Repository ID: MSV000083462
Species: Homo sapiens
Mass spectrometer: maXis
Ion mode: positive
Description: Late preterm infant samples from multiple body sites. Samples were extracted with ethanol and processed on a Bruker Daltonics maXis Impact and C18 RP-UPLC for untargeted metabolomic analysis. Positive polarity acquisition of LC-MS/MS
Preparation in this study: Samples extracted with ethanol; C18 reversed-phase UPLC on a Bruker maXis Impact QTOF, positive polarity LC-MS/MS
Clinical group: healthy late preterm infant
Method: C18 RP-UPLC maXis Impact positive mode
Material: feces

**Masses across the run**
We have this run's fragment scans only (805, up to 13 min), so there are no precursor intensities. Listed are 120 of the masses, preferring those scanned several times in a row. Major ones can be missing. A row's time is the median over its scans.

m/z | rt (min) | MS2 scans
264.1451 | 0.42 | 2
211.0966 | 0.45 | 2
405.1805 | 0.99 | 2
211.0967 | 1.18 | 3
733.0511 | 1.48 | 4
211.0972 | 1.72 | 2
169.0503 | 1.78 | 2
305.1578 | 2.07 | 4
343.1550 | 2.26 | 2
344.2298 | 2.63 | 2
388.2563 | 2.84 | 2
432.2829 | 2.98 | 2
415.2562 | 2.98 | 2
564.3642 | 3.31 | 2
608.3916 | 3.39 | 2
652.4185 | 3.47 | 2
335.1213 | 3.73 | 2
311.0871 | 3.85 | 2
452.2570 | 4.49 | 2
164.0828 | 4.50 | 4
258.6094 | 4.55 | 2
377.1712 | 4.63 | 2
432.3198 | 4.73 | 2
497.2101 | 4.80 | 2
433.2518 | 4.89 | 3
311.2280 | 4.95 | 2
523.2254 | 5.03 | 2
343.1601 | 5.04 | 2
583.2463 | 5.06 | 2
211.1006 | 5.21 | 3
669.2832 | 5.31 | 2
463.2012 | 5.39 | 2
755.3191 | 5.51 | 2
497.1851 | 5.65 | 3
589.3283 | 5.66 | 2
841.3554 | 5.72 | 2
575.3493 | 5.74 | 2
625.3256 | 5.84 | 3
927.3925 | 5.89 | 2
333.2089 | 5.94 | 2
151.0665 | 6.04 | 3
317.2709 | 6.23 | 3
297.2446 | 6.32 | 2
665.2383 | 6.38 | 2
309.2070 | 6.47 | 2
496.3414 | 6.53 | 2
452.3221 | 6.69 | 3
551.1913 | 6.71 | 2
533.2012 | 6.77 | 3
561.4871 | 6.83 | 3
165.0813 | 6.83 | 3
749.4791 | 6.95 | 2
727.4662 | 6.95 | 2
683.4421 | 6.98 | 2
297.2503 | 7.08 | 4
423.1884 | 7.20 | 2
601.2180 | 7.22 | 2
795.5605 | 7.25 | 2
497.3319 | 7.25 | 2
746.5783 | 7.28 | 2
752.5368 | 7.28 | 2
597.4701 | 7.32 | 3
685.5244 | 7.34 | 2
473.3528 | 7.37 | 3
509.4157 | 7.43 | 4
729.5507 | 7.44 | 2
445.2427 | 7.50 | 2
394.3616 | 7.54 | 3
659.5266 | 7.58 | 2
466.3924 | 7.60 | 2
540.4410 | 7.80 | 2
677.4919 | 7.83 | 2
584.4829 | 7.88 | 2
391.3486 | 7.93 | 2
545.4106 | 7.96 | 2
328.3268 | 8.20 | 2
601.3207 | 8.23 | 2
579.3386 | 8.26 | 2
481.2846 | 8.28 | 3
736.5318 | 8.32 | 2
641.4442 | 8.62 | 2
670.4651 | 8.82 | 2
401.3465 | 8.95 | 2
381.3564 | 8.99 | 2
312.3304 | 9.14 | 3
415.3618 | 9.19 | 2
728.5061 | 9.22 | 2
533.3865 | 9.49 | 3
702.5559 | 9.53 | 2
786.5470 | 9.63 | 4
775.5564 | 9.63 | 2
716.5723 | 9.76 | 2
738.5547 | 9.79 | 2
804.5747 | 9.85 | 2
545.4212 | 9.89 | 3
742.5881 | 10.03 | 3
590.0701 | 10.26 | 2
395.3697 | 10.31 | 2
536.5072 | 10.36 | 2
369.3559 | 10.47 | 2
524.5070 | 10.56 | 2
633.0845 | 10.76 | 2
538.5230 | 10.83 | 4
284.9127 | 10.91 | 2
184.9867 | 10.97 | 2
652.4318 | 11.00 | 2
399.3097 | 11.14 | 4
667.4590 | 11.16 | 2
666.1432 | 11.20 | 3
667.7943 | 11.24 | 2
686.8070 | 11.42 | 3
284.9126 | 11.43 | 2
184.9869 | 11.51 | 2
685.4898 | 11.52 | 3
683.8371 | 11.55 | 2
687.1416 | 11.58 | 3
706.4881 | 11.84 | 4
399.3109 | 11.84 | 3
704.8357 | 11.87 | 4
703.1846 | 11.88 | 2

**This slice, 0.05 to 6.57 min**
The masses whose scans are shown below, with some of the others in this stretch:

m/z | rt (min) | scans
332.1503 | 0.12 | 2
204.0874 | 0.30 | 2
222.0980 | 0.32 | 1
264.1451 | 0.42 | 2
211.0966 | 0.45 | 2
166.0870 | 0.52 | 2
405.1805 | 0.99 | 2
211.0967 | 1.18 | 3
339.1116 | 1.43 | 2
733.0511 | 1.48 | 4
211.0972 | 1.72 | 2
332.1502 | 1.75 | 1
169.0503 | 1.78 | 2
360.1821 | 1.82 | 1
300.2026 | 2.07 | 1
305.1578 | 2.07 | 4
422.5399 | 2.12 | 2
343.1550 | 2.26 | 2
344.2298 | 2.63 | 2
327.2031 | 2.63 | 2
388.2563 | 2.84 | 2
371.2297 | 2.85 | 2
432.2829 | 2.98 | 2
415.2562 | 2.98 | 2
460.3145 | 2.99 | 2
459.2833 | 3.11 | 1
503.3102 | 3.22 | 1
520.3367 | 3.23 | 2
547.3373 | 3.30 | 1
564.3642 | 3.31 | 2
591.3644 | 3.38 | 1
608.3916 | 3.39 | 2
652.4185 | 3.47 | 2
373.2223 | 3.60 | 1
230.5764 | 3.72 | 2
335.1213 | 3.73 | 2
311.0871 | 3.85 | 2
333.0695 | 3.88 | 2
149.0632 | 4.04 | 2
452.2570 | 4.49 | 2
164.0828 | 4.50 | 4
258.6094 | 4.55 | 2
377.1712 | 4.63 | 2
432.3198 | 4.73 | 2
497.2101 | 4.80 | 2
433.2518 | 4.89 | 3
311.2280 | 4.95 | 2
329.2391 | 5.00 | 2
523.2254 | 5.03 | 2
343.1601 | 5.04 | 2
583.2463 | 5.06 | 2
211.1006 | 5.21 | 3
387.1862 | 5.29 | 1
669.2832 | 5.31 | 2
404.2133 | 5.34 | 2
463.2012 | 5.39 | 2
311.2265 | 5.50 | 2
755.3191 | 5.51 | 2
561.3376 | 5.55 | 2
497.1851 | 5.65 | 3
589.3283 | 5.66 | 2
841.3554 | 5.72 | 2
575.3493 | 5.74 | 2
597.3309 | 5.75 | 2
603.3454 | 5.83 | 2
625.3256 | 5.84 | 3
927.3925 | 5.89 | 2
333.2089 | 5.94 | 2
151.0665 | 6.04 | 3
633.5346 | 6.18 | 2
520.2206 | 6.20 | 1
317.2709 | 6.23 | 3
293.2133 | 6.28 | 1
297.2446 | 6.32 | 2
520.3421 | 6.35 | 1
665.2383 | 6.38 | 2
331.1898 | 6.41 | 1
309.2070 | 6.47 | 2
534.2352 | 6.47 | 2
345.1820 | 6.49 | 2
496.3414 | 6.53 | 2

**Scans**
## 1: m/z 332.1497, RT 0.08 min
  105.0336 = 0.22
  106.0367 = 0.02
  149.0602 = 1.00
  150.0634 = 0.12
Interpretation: Best structure, with high confidence: Diethylene glycol dibenzoate, O=C(OCCOCCOC(=O)c1ccccc1)c1ccccc1 (C18H18O5, [M+NH4]+). (p = 0.97). Likely class: Benzene and substituted derivatives.
Structure candidates for C18H18O5 [M+NH4]+, most likely first: 97% Diethylene glycol dibenzoate, O=C(OCCOCCOC(=O)c1ccccc1)c1ccccc1; 3% something else
Peak assignments: 105.0336 = C7H5O+ benzoyl; 149.0602 = C9H9O2+ (*CCOC(=O)c1ccccc1)

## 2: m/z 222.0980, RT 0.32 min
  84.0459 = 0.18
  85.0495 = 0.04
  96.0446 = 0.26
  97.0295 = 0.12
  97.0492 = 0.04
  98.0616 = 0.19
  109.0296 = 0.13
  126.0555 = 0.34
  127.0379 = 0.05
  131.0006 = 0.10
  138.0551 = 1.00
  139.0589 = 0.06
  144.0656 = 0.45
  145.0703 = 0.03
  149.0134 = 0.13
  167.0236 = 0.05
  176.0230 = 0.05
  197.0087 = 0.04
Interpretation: C8H16NO6+; most likely C8H15NO6 as [M+H]+. No structure assigned. (p = 0.96).
Structure candidates for C8H15NO6 [M+H]+, most likely first: 37% N-acetylglucosamine, CC(=O)NC1C(O)OC(CO)C(O)C1O; 11% N-Acetyl-D-Mannosamine, CC(=O)NC(C=O)C(O)C(O)C(O)CO; 4% CC(=O)NC(C(=O)C(O)CO)C(O)CO; 48% something else
Peak assignments: 84.0459 = C4H6NO+ loss of C4H10O5; 96.0446 = C5H6NO+; 97.0295 = C5H5O2+; 98.0616 = C5H8NO+ loss of C3H8O5; 109.0296 = C6H5O2+; 126.0555 = C6H8NO2+; 138.0551 = C7H8NO2+; 144.0656 = C6H10NO3+ loss of C2H6O3

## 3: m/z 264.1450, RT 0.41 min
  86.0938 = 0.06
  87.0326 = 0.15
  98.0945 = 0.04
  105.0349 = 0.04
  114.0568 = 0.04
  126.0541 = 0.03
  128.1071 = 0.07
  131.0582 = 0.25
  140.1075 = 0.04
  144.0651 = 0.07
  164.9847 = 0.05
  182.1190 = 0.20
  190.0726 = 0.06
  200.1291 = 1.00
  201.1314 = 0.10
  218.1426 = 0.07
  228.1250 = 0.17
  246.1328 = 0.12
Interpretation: C11H22NO6+; most likely C11H21NO6 as [M+H]+. No structure assigned. (p = 0.98).
Structure candidates for C11H21NO6 [M+H]+, most likely first: 19% CC(C)CC(NCC(=O)C(O)C(O)CO)C(=O)O; 16% CC(C)CC(NCC1(O)OCC(O)C1O)C(=O)O (in silico); 65% something else
Peak assignments: 114.0568 = C5H8NO2+ loss of C6H14O4; 128.1071 = C7H14NO+ loss of C4H8O5; 140.1075 = C8H14NO+ loss of C3H8O5; 144.0651 = C6H10NO3+ loss of C5H12O3; 182.1190 = C10H16NO2+; 190.0726 = C7H12NO5+ loss of C4H10O; 200.1291 = C10H18NO3+ loss of CH2O2 + H2O; 218.1426 = C10H20NO4+ loss of CH2O2; 228.1250 = C11H18NO4+ loss of 2 H2O

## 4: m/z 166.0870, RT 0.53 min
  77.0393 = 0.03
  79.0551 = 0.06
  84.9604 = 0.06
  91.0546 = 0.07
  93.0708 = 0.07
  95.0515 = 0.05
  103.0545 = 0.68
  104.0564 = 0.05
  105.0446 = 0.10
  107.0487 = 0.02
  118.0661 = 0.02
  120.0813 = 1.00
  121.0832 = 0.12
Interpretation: [M+H]+ of Phenylalanine (C9H11NO2); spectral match. NC(Cc1ccccc1)C(=O)O.
Peak assignments: 79.0551 = C6H7+ (*c1ccccc1); 91.0546 = C7H7+ benzyl/tropylium; 93.0708 = C7H9+ (*Cc1ccccc1); 95.0515 = C6H7O+ loss of C3H5NO; 103.0545 = C8H7+ loss of CH5NO2; 118.0661 = C8H8N+ loss of CH4O2; 120.0813 = C8H10N+ phenylalanine immonium

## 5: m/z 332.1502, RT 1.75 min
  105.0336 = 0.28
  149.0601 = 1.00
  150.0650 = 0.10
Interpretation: Best structure, with high confidence: Diethylene glycol dibenzoate, O=C(OCCOCCOC(=O)c1ccccc1)c1ccccc1 (C18H18O5, [M+NH4]+). (p = 0.97).
Structure candidates for C18H18O5 [M+NH4]+, most likely first: 97% Diethylene glycol dibenzoate, O=C(OCCOCCOC(=O)c1ccccc1)c1ccccc1; 3% something else
Peak assignments: 105.0336 = C7H5O+ benzoyl; 149.0601 = C9H9O2+ (*CCOC(=O)c1ccccc1)

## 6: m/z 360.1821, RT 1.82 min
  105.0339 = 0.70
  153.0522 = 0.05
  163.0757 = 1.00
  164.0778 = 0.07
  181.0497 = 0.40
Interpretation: The ion is C20H26NO5+. (p = 0.98).
Peak assignments: 105.0339 = C7H5O+; 163.0757 = C10H11O2+ loss of C10H15NO3; 181.0497 = C9H9O4+ loss of C11H17NO

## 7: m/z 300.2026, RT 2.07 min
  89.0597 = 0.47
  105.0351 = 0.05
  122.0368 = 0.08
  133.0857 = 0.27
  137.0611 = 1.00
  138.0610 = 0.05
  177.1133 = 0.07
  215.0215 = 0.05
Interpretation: Best structure, with high confidence: Hexaethylene glycol, OCCOCCOCCOCCOCCOCCO (C12H26O7, [M+NH4]+). (p = 0.95). Likely class: Organooxygen compounds.
Structure candidates for C12H26O7 [M+NH4]+, most likely first: 95% Hexaethylene glycol, OCCOCCOCCOCCOCCOCCO; 5% something else
Peak assignments: 89.0597 = C4H9O2+ (*CCOCCO); 105.0351 = C7H5O+; 133.0857 = C6H13O3+ (*CCOCCOCCO); 137.0611 = C8H9O2+

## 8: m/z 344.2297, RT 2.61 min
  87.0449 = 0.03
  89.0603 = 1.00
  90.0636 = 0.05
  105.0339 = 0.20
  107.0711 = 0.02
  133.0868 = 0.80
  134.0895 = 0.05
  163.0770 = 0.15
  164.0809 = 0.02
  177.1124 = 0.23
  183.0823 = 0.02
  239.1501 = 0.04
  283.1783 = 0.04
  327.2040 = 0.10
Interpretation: Best structure, with high confidence: heptaethylene glycol, OCCOCCOCCOCCOCCOCCOCCO (C14H30O8, [M+NH4]+). (p = 0.94).
Structure candidates for C14H30O8 [M+NH4]+, most likely first: 94% heptaethylene glycol, OCCOCCOCCOCCOCCOCCOCCO; 6% something else
Peak assignments: 89.0603 = C4H9O2+ (*CCOCCO); 105.0339 = C7H5O+; 133.0868 = C6H13O3+ (*CCOCCOCCO); 163.0770 = C10H11O2+; 177.1124 = C8H17O4+ (*CCOCCOCCOCCO); 283.1783 = C12H27O7+ (*OCCOCCOCCOCCOCCOCCO); 327.2040 = C14H31O8+ loss of NH3

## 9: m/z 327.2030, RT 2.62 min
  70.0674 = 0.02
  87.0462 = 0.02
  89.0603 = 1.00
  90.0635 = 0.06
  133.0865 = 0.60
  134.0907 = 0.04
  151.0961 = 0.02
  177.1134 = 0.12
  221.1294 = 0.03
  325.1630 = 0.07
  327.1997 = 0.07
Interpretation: Comes out with scan 8, and together they fit one molecule, C14H30O8, as [M+NH4]+ there and [M+H]+ here. Best structure, with high confidence: heptaethylene glycol, OCCOCCOCCOCCOCCOCCOCCO (C14H30O8, [M+H]+). (p = 0.96). Likely class: Organooxygen compounds.
Structure candidates for C14H30O8 [M+H]+, most likely first: 96% heptaethylene glycol, OCCOCCOCCOCCOCCOCCOCCO; 4% something else
Peak assignments: 89.0603 = C4H9O2+ (*CCOCCO); 133.0865 = C6H13O3+ (*CCOCCOCCO); 177.1134 = C8H17O4+ (*CCOCCOCCOCCO)

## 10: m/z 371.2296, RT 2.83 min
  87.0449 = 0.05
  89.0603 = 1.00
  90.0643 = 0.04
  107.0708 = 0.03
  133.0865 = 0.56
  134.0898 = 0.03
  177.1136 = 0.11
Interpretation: Best structure, with high confidence: Octaethylene glycol, OCCOCCOCCOCCOCCOCCOCCOCCO (C16H34O9, [M+H]+). (p = 0.92). Likely class: Organooxygen compounds.
Structure candidates for C16H34O9 [M+H]+, most likely first: 92% Octaethylene glycol, OCCOCCOCCOCCOCCOCCOCCOCCO; 8% something else
Peak assignments: 87.0449 = C4H7O2+; 89.0603 = C4H9O2+ (*CCOCCO); 133.0865 = C6H13O3+ (*CCOCCOCCO); 177.1136 = C8H17O4+ (*CCOCCOCCOCCO)

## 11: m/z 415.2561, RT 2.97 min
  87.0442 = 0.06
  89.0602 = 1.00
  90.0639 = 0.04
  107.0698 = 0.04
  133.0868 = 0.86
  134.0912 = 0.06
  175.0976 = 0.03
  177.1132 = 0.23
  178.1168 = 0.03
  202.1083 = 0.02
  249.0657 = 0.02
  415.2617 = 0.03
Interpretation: Level 3: C18H38O10 | [M+H]+ | Nonaethylene glycol or isomer | OCCOCCOCCOCCOCCOCCOCCOCCOCCO.
Peak assignments: 87.0442 = C4H7O2+; 89.0602 = C4H9O2+; 107.0698 = C4H11O3+; 133.0868 = C6H13O3+; 175.0976 = C8H15O4+; 177.1132 = C8H17O4+; 415.2617 = C18H39O10+ (precursor)

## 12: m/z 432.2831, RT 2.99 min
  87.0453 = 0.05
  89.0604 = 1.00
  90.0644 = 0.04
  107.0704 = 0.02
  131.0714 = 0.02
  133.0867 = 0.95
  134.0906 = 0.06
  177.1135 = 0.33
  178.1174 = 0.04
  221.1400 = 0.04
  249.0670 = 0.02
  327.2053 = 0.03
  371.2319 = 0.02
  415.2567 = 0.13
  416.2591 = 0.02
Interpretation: Appears at about the same time as scan 11, and together they fit one molecule, C18H38O10, as [M+H]+ there and [M+NH4]+ here. Likely Nonaethylene glycol, OCCOCCOCCOCCOCCOCCOCCOCCOCCO (C18H38O10, [M+NH4]+). (p = 0.88).
Structure candidates for C18H38O10 [M+NH4]+, most likely first: 88% Nonaethylene glycol, OCCOCCOCCOCCOCCOCCOCCOCCOCCO; 12% something else
Peak assignments: 87.0453 = C4H7O2+; 89.0604 = C4H9O2+ (*CCOCCO); 133.0867 = C6H13O3+ (*CCOCCOCCO); 177.1135 = C8H17O4+ (*CCOCCOCCOCCO); 415.2567 = C18H39O10+ loss of NH3

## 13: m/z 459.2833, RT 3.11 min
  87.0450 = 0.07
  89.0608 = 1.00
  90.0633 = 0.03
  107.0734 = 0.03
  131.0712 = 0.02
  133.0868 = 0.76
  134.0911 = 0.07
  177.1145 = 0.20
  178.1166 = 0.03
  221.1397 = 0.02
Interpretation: Best structure, with high confidence: decaethylene glycol, OCCOCCOCCOCCOCCOCCOCCOCCOCCOCCO (C20H42O11, [M+H]+). (p = 0.91).
Structure candidates for C20H42O11 [M+H]+, most likely first: 91% decaethylene glycol, OCCOCCOCCOCCOCCOCCOCCOCCOCCOCCO; 9% something else
Peak assignments: 87.0450 = C4H7O2+; 89.0608 = C4H9O2+ (*CCOCCO); 133.0868 = C6H13O3+ (*CCOCCOCCO); 177.1145 = C8H17O4+ (*CCOCCOCCOCCO)

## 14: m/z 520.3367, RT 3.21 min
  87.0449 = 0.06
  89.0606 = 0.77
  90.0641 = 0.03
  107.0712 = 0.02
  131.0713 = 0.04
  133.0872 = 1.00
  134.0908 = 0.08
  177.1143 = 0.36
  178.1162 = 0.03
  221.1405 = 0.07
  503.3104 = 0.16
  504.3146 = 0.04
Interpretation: Neutral formula C22H46O12 ([M+NH4]+); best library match undecaethylene glycol, SMILES OCCOCCOCCOCCOCCOCCOCCOCCOCCOCCOCCO.
Peak assignments: 87.0449 = C4H7O2+; 89.0606 = C4H9O2+ (*CCOCCO); 131.0713 = C6H11O3+; 133.0872 = C6H13O3+ (*CCOCCOCCO); 177.1143 = C8H17O4+ (*CCOCCOCCOCCO); 221.1405 = C10H21O5+ (*CCOCCOCCOCCOCCO); 503.3104 = C22H47O12+ loss of NH3

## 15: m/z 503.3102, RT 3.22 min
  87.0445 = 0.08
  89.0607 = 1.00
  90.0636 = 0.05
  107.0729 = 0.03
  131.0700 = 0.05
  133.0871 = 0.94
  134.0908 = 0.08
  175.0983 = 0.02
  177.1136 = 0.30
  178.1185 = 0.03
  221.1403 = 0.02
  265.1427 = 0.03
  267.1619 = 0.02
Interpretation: Appears at about the same time as scan 14, and together they fit one molecule, C22H46O12, as [M+NH4]+ there and [M+H]+ here. Neutral formula C22H46O12 ([M+H]+); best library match undecaethylene glycol, SMILES OCCOCCOCCOCCOCCOCCOCCOCCOCCOCCOCCO.
Peak assignments: 87.0445 = C4H7O2+; 89.0607 = C4H9O2+ (*CCOCCO); 131.0700 = C6H11O3+; 133.0871 = C6H13O3+ (*CCOCCOCCO); 175.0983 = C8H15O4+; 177.1136 = C8H17O4+ (*CCOCCOCCOCCO); 221.1403 = C10H21O5+ (*CCOCCOCCOCCOCCO)

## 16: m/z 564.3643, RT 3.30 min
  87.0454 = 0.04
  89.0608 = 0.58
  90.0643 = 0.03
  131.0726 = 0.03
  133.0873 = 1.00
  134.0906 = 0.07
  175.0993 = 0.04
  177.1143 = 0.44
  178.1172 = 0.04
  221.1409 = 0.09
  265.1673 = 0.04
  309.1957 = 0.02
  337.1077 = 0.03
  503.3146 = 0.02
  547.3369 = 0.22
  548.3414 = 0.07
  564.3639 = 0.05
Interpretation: [M+NH4]+, C24H50O13, OCCOCCOCCOCCOCCOCCOCCOCCOCCOCCOCCOCCO, dodecaethylene glycol [level 2].
Peak assignments: 87.0454 = C4H7O2+; 89.0608 = C4H9O2+ (*CCOCCO); 131.0726 = C6H11O3+; 133.0873 = C6H13O3+ (*CCOCCOCCO); 175.0993 = C8H15O4+; 177.1143 = C8H17O4+ (*CCOCCOCCOCCO); 221.1409 = C10H21O5+ (*CCOCCOCCOCCOCCO); 265.1673 = C12H25O6+ (*CCOCCOCCOCCOCCOCCO); 547.3369 = C24H51O13+ loss of NH3; 564.3639 = C24H54NO13+ (precursor)

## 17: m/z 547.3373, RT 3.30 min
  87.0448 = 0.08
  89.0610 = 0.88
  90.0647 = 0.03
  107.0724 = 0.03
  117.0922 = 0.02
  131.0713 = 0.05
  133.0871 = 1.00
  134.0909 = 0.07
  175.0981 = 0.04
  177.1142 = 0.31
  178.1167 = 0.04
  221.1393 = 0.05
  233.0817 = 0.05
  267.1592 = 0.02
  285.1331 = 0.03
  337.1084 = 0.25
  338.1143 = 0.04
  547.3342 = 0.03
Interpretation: Appears at about the same time as scan 16, and together they fit one molecule, C24H50O13, as [M+NH4]+ there and [M+H]+ here. Likely dodecaethylene glycol, OCCOCCOCCOCCOCCOCCOCCOCCOCCOCCOCCOCCO (C24H50O13, [M+H]+). (p = 0.78).
Structure candidates for C24H50O13 [M+H]+, most likely first: 78% dodecaethylene glycol, OCCOCCOCCOCCOCCOCCOCCOCCOCCOCCOCCOCCO; 22% something else
Peak assignments: 87.0448 = C4H7O2+; 89.0610 = C4H9O2+ (*CCOCCO); 131.0713 = C6H11O3+; 133.0871 = C6H13O3+ (*CCOCCOCCO); 175.0981 = C8H15O4+; 177.1142 = C8H17O4+ (*CCOCCOCCOCCO); 221.1393 = C10H21O5+ (*CCOCCOCCOCCOCCO); 233.0817 = C13H13O4+; 547.3342 = C24H51O13+ (precursor)

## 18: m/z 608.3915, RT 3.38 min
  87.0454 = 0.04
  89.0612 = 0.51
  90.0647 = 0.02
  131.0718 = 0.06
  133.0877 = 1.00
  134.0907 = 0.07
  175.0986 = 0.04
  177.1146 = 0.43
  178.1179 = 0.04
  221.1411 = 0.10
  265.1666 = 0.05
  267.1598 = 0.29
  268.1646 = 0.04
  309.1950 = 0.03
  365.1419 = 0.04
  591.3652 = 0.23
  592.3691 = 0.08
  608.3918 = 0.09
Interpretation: Best structure, with high confidence: HO-PEG13-OH, OCCOCCOCCOCCOCCOCCOCCOCCOCCOCCOCCOCCOCCO (C26H54O14, [M+NH4]+). (p = 0.92). Likely class: Organooxygen compounds.
Structure candidates for C26H54O14 [M+NH4]+, most likely first: 92% HO-PEG13-OH, OCCOCCOCCOCCOCCOCCOCCOCCOCCOCCOCCOCCOCCO; 8% something else
Peak assignments: 89.0612 = C4H9O2+ (*CCOCCO); 131.0718 = C6H11O3+; 133.0877 = C6H13O3+ (*CCOCCOCCO); 175.0986 = C8H15O4+; 177.1146 = C8H17O4+ (*CCOCCOCCOCCO); 221.1411 = C10H21O5+ (*CCOCCOCCOCCOCCO); 265.1666 = C12H25O6+ (*CCOCCOCCOCCOCCOCCO); 267.1598 = C15H23O4+; 591.3652 = C26H55O14+ loss of NH3; 608.3918 = C26H58NO14+ (precursor)

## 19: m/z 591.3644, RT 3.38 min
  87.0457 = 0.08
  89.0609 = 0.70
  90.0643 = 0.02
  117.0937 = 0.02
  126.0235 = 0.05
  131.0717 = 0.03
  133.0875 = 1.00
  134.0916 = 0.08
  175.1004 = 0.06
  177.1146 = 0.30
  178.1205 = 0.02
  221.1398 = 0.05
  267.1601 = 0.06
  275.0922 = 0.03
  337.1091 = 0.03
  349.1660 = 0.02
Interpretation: Comes out with scan 18, and together they fit one molecule, C26H54O14, as [M+NH4]+ there and [M+H]+ here. C26H54O14, seen as [M+H]+. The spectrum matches HO-PEG13-OH, C(COCCOCCOCCOCCOCCOCCO)OCCOCCOCCOCCOCCOCCO (MSI level 2).
Peak assignments: 87.0457 = C4H7O2+; 89.0609 = C4H9O2+ (*CCOCCO); 131.0717 = C6H11O3+; 133.0875 = C6H13O3+ (*CCOCCOCCO); 177.1146 = C8H17O4+ (*CCOCCOCCOCCO); 221.1398 = C10H21O5+ (*CCOCCOCCOCCOCCO)

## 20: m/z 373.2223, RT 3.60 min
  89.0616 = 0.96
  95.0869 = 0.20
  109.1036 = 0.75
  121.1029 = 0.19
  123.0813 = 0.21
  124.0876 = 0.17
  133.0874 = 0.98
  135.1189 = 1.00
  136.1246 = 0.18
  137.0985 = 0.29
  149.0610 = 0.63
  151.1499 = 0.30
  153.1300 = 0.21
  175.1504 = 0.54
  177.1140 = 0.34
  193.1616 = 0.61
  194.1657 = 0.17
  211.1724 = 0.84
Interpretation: C19H32O7, [M+H]+: CC1=C(CCC(C)OC2OC(CO)C(O)C(O)C2O)C(C)(C)CC(=O)C1 or an isomer (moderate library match).
Peak assignments: 95.0869 = C7H11+; 109.1036 = C8H13+; 121.1029 = C9H13+; 123.0813 = C8H11O+; 135.1189 = C10H15+; 137.0985 = C9H13O+; 151.1499 = C11H19+; 153.1300 = C10H17O+; 175.1504 = C13H19+ loss of C6H14O7; 193.1616 = C13H21O+ loss of C6H12O6; 211.1724 = C13H23O2+ loss of C6H10O5

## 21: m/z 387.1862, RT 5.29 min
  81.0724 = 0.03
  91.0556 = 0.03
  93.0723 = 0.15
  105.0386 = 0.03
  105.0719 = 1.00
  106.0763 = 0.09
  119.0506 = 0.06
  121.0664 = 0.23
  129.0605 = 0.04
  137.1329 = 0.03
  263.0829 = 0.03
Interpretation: Tentatively Cc1ccc(C2OC3COC(c4ccc(C)cc4)OC3C(C(O)CO)O2)cc1 (C22H26O6, [M+H]+). (p = 0.51).
Structure candidates for C22H26O6 [M+H]+, most likely first: 51% Cc1ccc(C2OC3COC(c4ccc(C)cc4)OC3C(C(O)CO)O2)cc1; 5% Cc1ccc(C2OCC(C3OC(c4ccc(C)cc4)OC3C(O)CO)O2)cc1; 4% Cc1ccc(C2OCC(C(O)C(O)C3COC(c4ccc(C)cc4)O3)O2)cc1; 40% something else
Peak assignments: 93.0723 = C7H9+; 105.0719 = C8H9+; 119.0506 = C8H7O+; 121.0664 = C8H9O+

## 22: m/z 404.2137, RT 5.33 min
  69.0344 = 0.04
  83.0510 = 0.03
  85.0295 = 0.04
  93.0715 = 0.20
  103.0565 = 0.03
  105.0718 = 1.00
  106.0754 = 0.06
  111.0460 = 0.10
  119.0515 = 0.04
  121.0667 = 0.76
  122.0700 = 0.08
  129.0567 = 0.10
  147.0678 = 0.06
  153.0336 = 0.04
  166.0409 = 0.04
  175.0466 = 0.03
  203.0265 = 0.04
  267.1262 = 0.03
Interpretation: Appears at about the same time as scan 21, and together they fit one molecule, C22H26O6, as [M+H]+ there and [M+NH4]+ here. That would make the ion C22H30NO6+.
Structure candidates for C22H26O6 [M+NH4]+, most likely first: 47% Cc1ccc(C2OC3COC(c4ccc(C)cc4)OC3C(C(O)CO)O2)cc1; 9% Cc1ccc(C2OCC(C(O)C(O)C3COC(c4ccc(C)cc4)O3)O2)cc1; 4% Cc1ccccc1C1OC2COC(c3ccccc3C)OC2C(C(O)CO)O1; 3% Cc1ccc(C2OCC(C3OC(c4ccc(C)cc4)OC3C(O)CO)O2)cc1; 37% something else
Peak assignments: 85.0295 = C4H5O2+; 93.0715 = C7H9+; 105.0718 = C8H9+; 111.0460 = C6H7O2+; 119.0515 = C8H7O+; 121.0667 = C8H9O+; 129.0567 = C6H9O3+; 147.0678 = C6H11O4+

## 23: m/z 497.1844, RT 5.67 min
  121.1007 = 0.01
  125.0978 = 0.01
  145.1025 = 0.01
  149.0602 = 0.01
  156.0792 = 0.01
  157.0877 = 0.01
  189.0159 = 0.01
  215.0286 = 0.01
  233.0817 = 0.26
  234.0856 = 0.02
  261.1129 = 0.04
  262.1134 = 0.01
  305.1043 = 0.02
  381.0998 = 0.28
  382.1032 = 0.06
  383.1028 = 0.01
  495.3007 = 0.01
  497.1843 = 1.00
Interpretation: C25H30NaO9+; most likely C25H30O9 as [M+Na]+. No structure assigned. (p = 0.91).
Peak assignments: 157.0877 = C8H13O3+; 381.0998 = C19H18NaO7+ loss of C6H12O2; 497.1843 = C25H30NaO9+ (precursor)

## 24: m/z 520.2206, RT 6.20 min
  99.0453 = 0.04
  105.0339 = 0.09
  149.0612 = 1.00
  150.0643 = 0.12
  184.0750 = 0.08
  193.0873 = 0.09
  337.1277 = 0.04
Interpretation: C26H34NO10+; most likely C26H30O10 as [M+NH4]+. No structure assigned. (p = 0.97).
Structure candidates for C26H30O10 [M+NH4]+, most likely first: 23% O=C(CCC(=O)OCCOCCOC(=O)c1ccccc1)OCCOCCOC(=O)c1ccccc1 (in silico); 77% something else
Peak assignments: 99.0453 = C5H7O2+; 105.0339 = C7H5O+; 149.0612 = C9H9O2+; 193.0873 = C11H13O3+

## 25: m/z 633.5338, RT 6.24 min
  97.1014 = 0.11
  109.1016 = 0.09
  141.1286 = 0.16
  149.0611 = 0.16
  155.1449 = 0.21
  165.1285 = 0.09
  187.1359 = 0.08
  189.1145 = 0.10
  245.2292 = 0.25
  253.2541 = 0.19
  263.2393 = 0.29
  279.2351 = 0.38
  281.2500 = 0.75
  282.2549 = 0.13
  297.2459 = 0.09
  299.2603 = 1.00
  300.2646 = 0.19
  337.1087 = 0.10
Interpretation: The ion is C36H73O8+. (p = 0.91).
Peak assignments: 97.1014 = C7H13+; 109.1016 = C8H13+; 141.1286 = C9H17O+; 149.0611 = C9H9O2+; 155.1449 = C10H19O+; 165.1285 = C11H17O+; 187.1359 = C10H19O3+; 189.1145 = C9H17O4+; 245.2292 = C18H29+; 253.2541 = C17H33O+; 263.2393 = C18H31O+; 279.2351 = C18H31O2+; 281.2500 = C18H33O2+; 297.2459 = C18H33O3+; 299.2603 = C18H35O3+

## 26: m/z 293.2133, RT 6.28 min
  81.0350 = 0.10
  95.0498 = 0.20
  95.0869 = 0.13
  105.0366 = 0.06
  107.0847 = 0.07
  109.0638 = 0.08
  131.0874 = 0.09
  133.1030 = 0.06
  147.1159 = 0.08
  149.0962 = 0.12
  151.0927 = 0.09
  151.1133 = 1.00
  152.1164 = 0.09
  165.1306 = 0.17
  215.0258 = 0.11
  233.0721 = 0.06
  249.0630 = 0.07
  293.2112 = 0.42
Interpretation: The ion is C18H29O3+. (p = 1.00).
Structure candidates for C18H28O3 [M+H]+, most likely first: 12% CCCCCc1ccc(C=CCCCCCCC(=O)O)o1 (in silico); 88% something else
Peak assignments: 81.0350 = C5H5O+; 95.0498 = C6H7O+ loss of C12H22O2; 95.0869 = C7H11+ loss of C11H18O3; 131.0874 = C10H11+ loss of C8H18O3; 133.1030 = C10H13+ loss of C8H16O3; 149.0962 = C10H13O+ loss of C8H16O2; 151.1133 = C10H15O+ loss of C8H14O2; 293.2112 = C18H29O3+ (precursor)

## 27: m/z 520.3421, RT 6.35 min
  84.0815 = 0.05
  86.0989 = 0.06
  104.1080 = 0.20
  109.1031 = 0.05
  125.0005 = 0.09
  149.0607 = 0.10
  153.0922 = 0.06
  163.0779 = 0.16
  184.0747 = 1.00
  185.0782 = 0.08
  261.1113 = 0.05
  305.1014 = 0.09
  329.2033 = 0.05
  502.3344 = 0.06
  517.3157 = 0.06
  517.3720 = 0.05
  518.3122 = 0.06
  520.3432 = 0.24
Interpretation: [M+H]+ of LPC 18:2, C26H50NO7P (rule-based lipid annotation).
Peak assignments: 84.0815 = C5H10N+; 104.1080 = C5H14NO+; 109.1031 = C8H13+; 125.0005 = C2H6O4P+; 149.0607 = C9H9O2+; 153.0922 = C9H13O2+; 163.0779 = C10H11O2+; 184.0747 = C5H15NO4P+; 261.1113 = C8H22O7P+; 502.3344 = C26H49NO6P+ loss of H2O; 520.3432 = C26H51NO7P+ (precursor)

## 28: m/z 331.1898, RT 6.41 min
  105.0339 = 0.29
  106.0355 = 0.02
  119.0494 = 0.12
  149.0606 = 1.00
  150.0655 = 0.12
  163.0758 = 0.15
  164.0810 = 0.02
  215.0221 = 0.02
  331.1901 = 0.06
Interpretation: Tentatively 2-(2-heptoxyethoxy)ethyl benzoate, CCCCCCCOCCOCCOC(=O)c1ccccc1 (C18H28O4, [M+Na]+). (p = 0.58).
Structure candidates for C18H28O4 [M+Na]+, most likely first: 58% 2-(2-heptoxyethoxy)ethyl benzoate, CCCCCCCOCCOCCOC(=O)c1ccccc1; 42% something else
Peak assignments: 105.0339 = C7H5O+; 119.0494 = C8H7O+; 149.0606 = C9H9O2+ loss of C9H19NaO2; 331.1901 = C18H28NaO4+ (precursor)

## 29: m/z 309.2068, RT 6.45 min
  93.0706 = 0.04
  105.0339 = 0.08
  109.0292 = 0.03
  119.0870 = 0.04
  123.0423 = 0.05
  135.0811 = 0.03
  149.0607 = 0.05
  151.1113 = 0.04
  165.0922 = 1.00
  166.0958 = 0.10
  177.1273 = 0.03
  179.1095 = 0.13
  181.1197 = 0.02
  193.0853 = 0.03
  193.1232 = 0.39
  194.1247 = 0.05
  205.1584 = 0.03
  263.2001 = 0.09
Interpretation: Elutes with scan 28, and the two masses fit one molecule, C18H28O4, as [M+Na]+ there and [M+H]+ here. That would make the ion C18H29O4+.
Peak assignments: 105.0339 = C7H5O+; 149.0607 = C9H9O2+ loss of C9H20O2; 165.0922 = C10H13O2+ loss of C8H16O2; 179.1095 = C11H15O2+ loss of C7H14O2; 193.1232 = C12H17O2+ loss of C6H12O2; 263.2001 = C17H27O2+ loss of CH2O2

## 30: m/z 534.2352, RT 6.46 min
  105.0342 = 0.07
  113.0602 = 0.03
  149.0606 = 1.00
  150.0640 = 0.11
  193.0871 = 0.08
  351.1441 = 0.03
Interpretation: C27H36NO10+; most likely C27H32O10 as [M+NH4]+. No structure assigned. (p = 0.93).
Structure candidates for C27H32O10 [M+NH4]+, most likely first: 17% O=C(CCCC(=O)OCCOCCOC(=O)c1ccccc1)OCCOCCOC(=O)c1ccccc1 (in silico); 3% CC(CC(=O)OCCOCCOC(=O)c1ccccc1)C(=O)OCCOCCOC(=O)c1ccccc1 (in silico); 80% something else
Peak assignments: 105.0342 = C7H5O+; 149.0606 = C9H9O2+; 193.0871 = C11H13O3+

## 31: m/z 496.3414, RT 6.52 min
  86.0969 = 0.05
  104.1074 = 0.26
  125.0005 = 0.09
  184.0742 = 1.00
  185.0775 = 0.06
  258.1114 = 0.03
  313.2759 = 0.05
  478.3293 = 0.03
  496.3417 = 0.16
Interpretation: [M+H]+ of LPC 16:0, C24H50NO7P (rule-based lipid annotation).
Peak assignments: 86.0969 = C5H12N+; 104.1074 = C5H14NO+; 125.0005 = C2H6O4P+; 184.0742 = C5H15NO4P+; 313.2759 = C19H37O3+ loss of C5H14NO4P; 496.3417 = C24H51NO7P+ (precursor)

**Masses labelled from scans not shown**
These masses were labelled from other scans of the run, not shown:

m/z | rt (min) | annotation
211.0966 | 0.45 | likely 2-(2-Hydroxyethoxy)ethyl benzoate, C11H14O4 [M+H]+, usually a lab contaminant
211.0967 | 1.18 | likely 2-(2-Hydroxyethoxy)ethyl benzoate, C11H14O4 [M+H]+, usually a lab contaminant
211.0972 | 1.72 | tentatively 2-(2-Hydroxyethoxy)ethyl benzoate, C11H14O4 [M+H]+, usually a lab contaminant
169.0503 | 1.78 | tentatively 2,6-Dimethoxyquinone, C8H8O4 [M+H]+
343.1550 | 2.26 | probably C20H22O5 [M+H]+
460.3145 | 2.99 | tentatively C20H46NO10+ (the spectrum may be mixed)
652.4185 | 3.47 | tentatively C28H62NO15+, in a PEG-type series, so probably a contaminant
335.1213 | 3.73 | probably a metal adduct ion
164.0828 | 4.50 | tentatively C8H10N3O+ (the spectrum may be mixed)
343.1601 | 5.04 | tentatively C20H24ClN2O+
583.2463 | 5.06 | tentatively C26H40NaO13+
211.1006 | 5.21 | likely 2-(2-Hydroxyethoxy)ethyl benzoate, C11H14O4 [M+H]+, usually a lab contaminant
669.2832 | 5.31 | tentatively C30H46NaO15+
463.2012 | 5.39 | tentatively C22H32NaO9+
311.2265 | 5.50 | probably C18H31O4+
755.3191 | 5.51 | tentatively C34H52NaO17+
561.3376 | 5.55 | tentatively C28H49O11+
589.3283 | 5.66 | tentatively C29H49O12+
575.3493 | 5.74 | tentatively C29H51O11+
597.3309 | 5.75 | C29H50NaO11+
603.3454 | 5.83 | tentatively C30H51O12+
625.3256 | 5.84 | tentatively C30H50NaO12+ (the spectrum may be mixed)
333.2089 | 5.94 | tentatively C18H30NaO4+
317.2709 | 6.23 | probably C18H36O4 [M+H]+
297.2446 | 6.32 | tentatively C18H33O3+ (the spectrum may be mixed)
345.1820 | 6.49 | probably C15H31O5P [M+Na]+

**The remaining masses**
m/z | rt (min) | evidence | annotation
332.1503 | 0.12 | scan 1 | Diethylene glycol dibenzoate, C18H18O5 [M+NH4]+, usually a lab contaminant
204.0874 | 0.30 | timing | probably [M+H-H2O]+ of the molecule that gives 222.0980 (C8H15NO6)
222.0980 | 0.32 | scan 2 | probably C8H15NO6 [M+H]+
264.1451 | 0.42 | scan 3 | probably C11H21NO6 [M+H]+
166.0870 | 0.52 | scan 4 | putatively Phenylalanine, C9H11NO2 [M+H]+
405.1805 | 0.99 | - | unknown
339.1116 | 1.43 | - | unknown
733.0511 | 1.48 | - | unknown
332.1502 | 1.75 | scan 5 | Diethylene glycol dibenzoate, C18H18O5 [M+NH4]+, usually a lab contaminant
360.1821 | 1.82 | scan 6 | C20H26NO5+
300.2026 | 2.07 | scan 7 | Hexaethylene glycol, C12H26O7 [M+NH4]+, usually a lab contaminant
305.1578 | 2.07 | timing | probably [M+Na]+ of the molecule that gives 300.2026 (Hexaethylene glycol), usually a lab contaminant
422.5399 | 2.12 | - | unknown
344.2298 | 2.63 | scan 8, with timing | probably [M+NH4]+ of the molecule that gives 327.2031 (heptaethylene glycol), usually a lab contaminant
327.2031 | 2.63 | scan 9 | heptaethylene glycol, C14H30O8 [M+H]+, usually a lab contaminant
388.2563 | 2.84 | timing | probably [M+NH4]+ of the molecule that gives 371.2297 (Octaethylene glycol), usually a lab contaminant
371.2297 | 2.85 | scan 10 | Octaethylene glycol, C16H34O9 [M+H]+, usually a lab contaminant
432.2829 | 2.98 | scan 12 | likely Nonaethylene glycol, C18H38O10 [M+NH4]+, usually a lab contaminant
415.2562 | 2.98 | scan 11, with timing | probably [M+H]+ of the molecule that gives 432.2829 (likely Nonaethylene glycol), usually a lab contaminant
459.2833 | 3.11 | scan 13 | decaethylene glycol, C20H42O11 [M+H]+, usually a lab contaminant
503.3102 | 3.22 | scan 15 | putatively undecaethylene glycol, C22H46O12 [M+H]+, usually a lab contaminant
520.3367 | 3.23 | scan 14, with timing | probably [M+NH4]+ of the molecule that gives 503.3102 (putatively undecaethylene glycol), usually a lab contaminant
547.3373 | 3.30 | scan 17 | likely dodecaethylene glycol, C24H50O13 [M+H]+, usually a lab contaminant
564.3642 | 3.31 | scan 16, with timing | probably [M+NH4]+ of the molecule that gives 547.3373 (likely dodecaethylene glycol), usually a lab contaminant
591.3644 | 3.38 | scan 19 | putatively HO-PEG13-OH, C26H54O14 [M+H]+, usually a lab contaminant
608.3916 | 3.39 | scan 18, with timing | probably [M+NH4]+ of the molecule that gives 591.3644 (putatively HO-PEG13-OH), usually a lab contaminant
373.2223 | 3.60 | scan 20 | tentatively CC1=C(CCC(C)OC2OC(CO)C(O)C(O)C2O)C(C)(C)CC(=O)C1 or an isomer, C19H32O7 [M+H]+
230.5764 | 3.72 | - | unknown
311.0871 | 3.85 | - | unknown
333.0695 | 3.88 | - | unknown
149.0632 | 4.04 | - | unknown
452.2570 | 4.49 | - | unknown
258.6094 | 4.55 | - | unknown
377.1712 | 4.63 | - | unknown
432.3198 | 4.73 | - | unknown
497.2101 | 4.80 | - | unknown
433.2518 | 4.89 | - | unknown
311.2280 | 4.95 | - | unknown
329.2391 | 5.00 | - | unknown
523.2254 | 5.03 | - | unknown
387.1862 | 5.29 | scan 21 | tentatively Cc1ccc(C2OC3COC(c4ccc(C)cc4)OC3C(C(O)CO)O2)cc1, C22H26O6 [M+H]+
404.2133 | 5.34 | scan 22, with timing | probably [M+NH4]+ of the molecule that gives 387.1862 (C22H26O6)
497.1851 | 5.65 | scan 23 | probably C25H30O9 [M+Na]+
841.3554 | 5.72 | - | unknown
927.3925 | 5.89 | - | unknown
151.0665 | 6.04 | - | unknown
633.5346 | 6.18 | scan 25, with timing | probably [2M+H]+ of the molecule that gives 317.2709 (C18H36O4)
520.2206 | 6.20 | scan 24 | probably C26H30O10 [M+NH4]+
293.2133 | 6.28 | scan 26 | C18H29O3+
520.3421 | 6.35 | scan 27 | LPC 18:2, C26H50NO7P [M+H]+
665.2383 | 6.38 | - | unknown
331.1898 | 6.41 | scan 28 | tentatively 2-(2-heptoxyethoxy)ethyl benzoate, C18H28O4 [M+Na]+, usually a lab contaminant
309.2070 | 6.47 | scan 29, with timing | probably [M+H]+ of the molecule that gives 331.1898 (tentatively 2-(2-heptoxyethoxy)ethyl benzoate), usually a lab contaminant
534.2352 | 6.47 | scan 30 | probably C27H32O10 [M+NH4]+
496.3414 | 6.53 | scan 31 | LPC 16:0, C24H50NO7P [M+H]+

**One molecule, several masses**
- At 0.32 min, 2 masses probably come from one molecule, C8H15NO6: 222.0980 [M+H]+ and 204.0874 [M+H-H2O]+.
- At 2.07 min, 2 masses probably come from one molecule, Hexaethylene glycol (C12H26O7), usually a lab contaminant: 300.2026 [M+NH4]+ and 305.1578 [M+Na]+.
- At 2.63 min, 2 masses probably come from one molecule, heptaethylene glycol (C14H30O8), usually a lab contaminant: 327.2031 [M+H]+ and 344.2298 [M+NH4]+.
- At 2.85 min, 2 masses probably come from one molecule, Octaethylene glycol (C16H34O9), usually a lab contaminant: 371.2297 [M+H]+ and 388.2563 [M+NH4]+.
- At 2.98 min, 2 masses probably come from one molecule, likely Nonaethylene glycol (C18H38O10), usually a lab contaminant: 432.2829 [M+NH4]+ and 415.2562 [M+H]+.
- At 3.22 min, 2 masses probably come from one molecule, putatively undecaethylene glycol (C22H46O12), usually a lab contaminant: 503.3102 [M+H]+ and 520.3367 [M+NH4]+.
- At 3.30 min, 2 masses probably come from one molecule, likely dodecaethylene glycol (C24H50O13), usually a lab contaminant: 547.3373 [M+H]+ and 564.3642 [M+NH4]+.
- At 3.38 min, 2 masses probably come from one molecule, putatively HO-PEG13-OH (C26H54O14), usually a lab contaminant: 591.3644 [M+H]+ and 608.3916 [M+NH4]+.
- At 5.29 min, 2 masses probably come from one molecule, tentatively Cc1ccc(C2OC3COC(c4ccc(C)cc4)OC3C(C(O)CO)O2)cc1 (C22H26O6): 387.1862 [M+H]+ and 404.2133 [M+NH4]+.
- At 6.23 min, 2 masses probably come from one molecule, C18H36O4: 317.2709 [M+H]+ and 633.5346 [2M+H]+.
- At 6.41 min, 2 masses probably come from one molecule, tentatively 2-(2-heptoxyethoxy)ethyl benzoate (C18H28O4), usually a lab contaminant: 331.1898 [M+Na]+ and 309.2070 [M+H]+.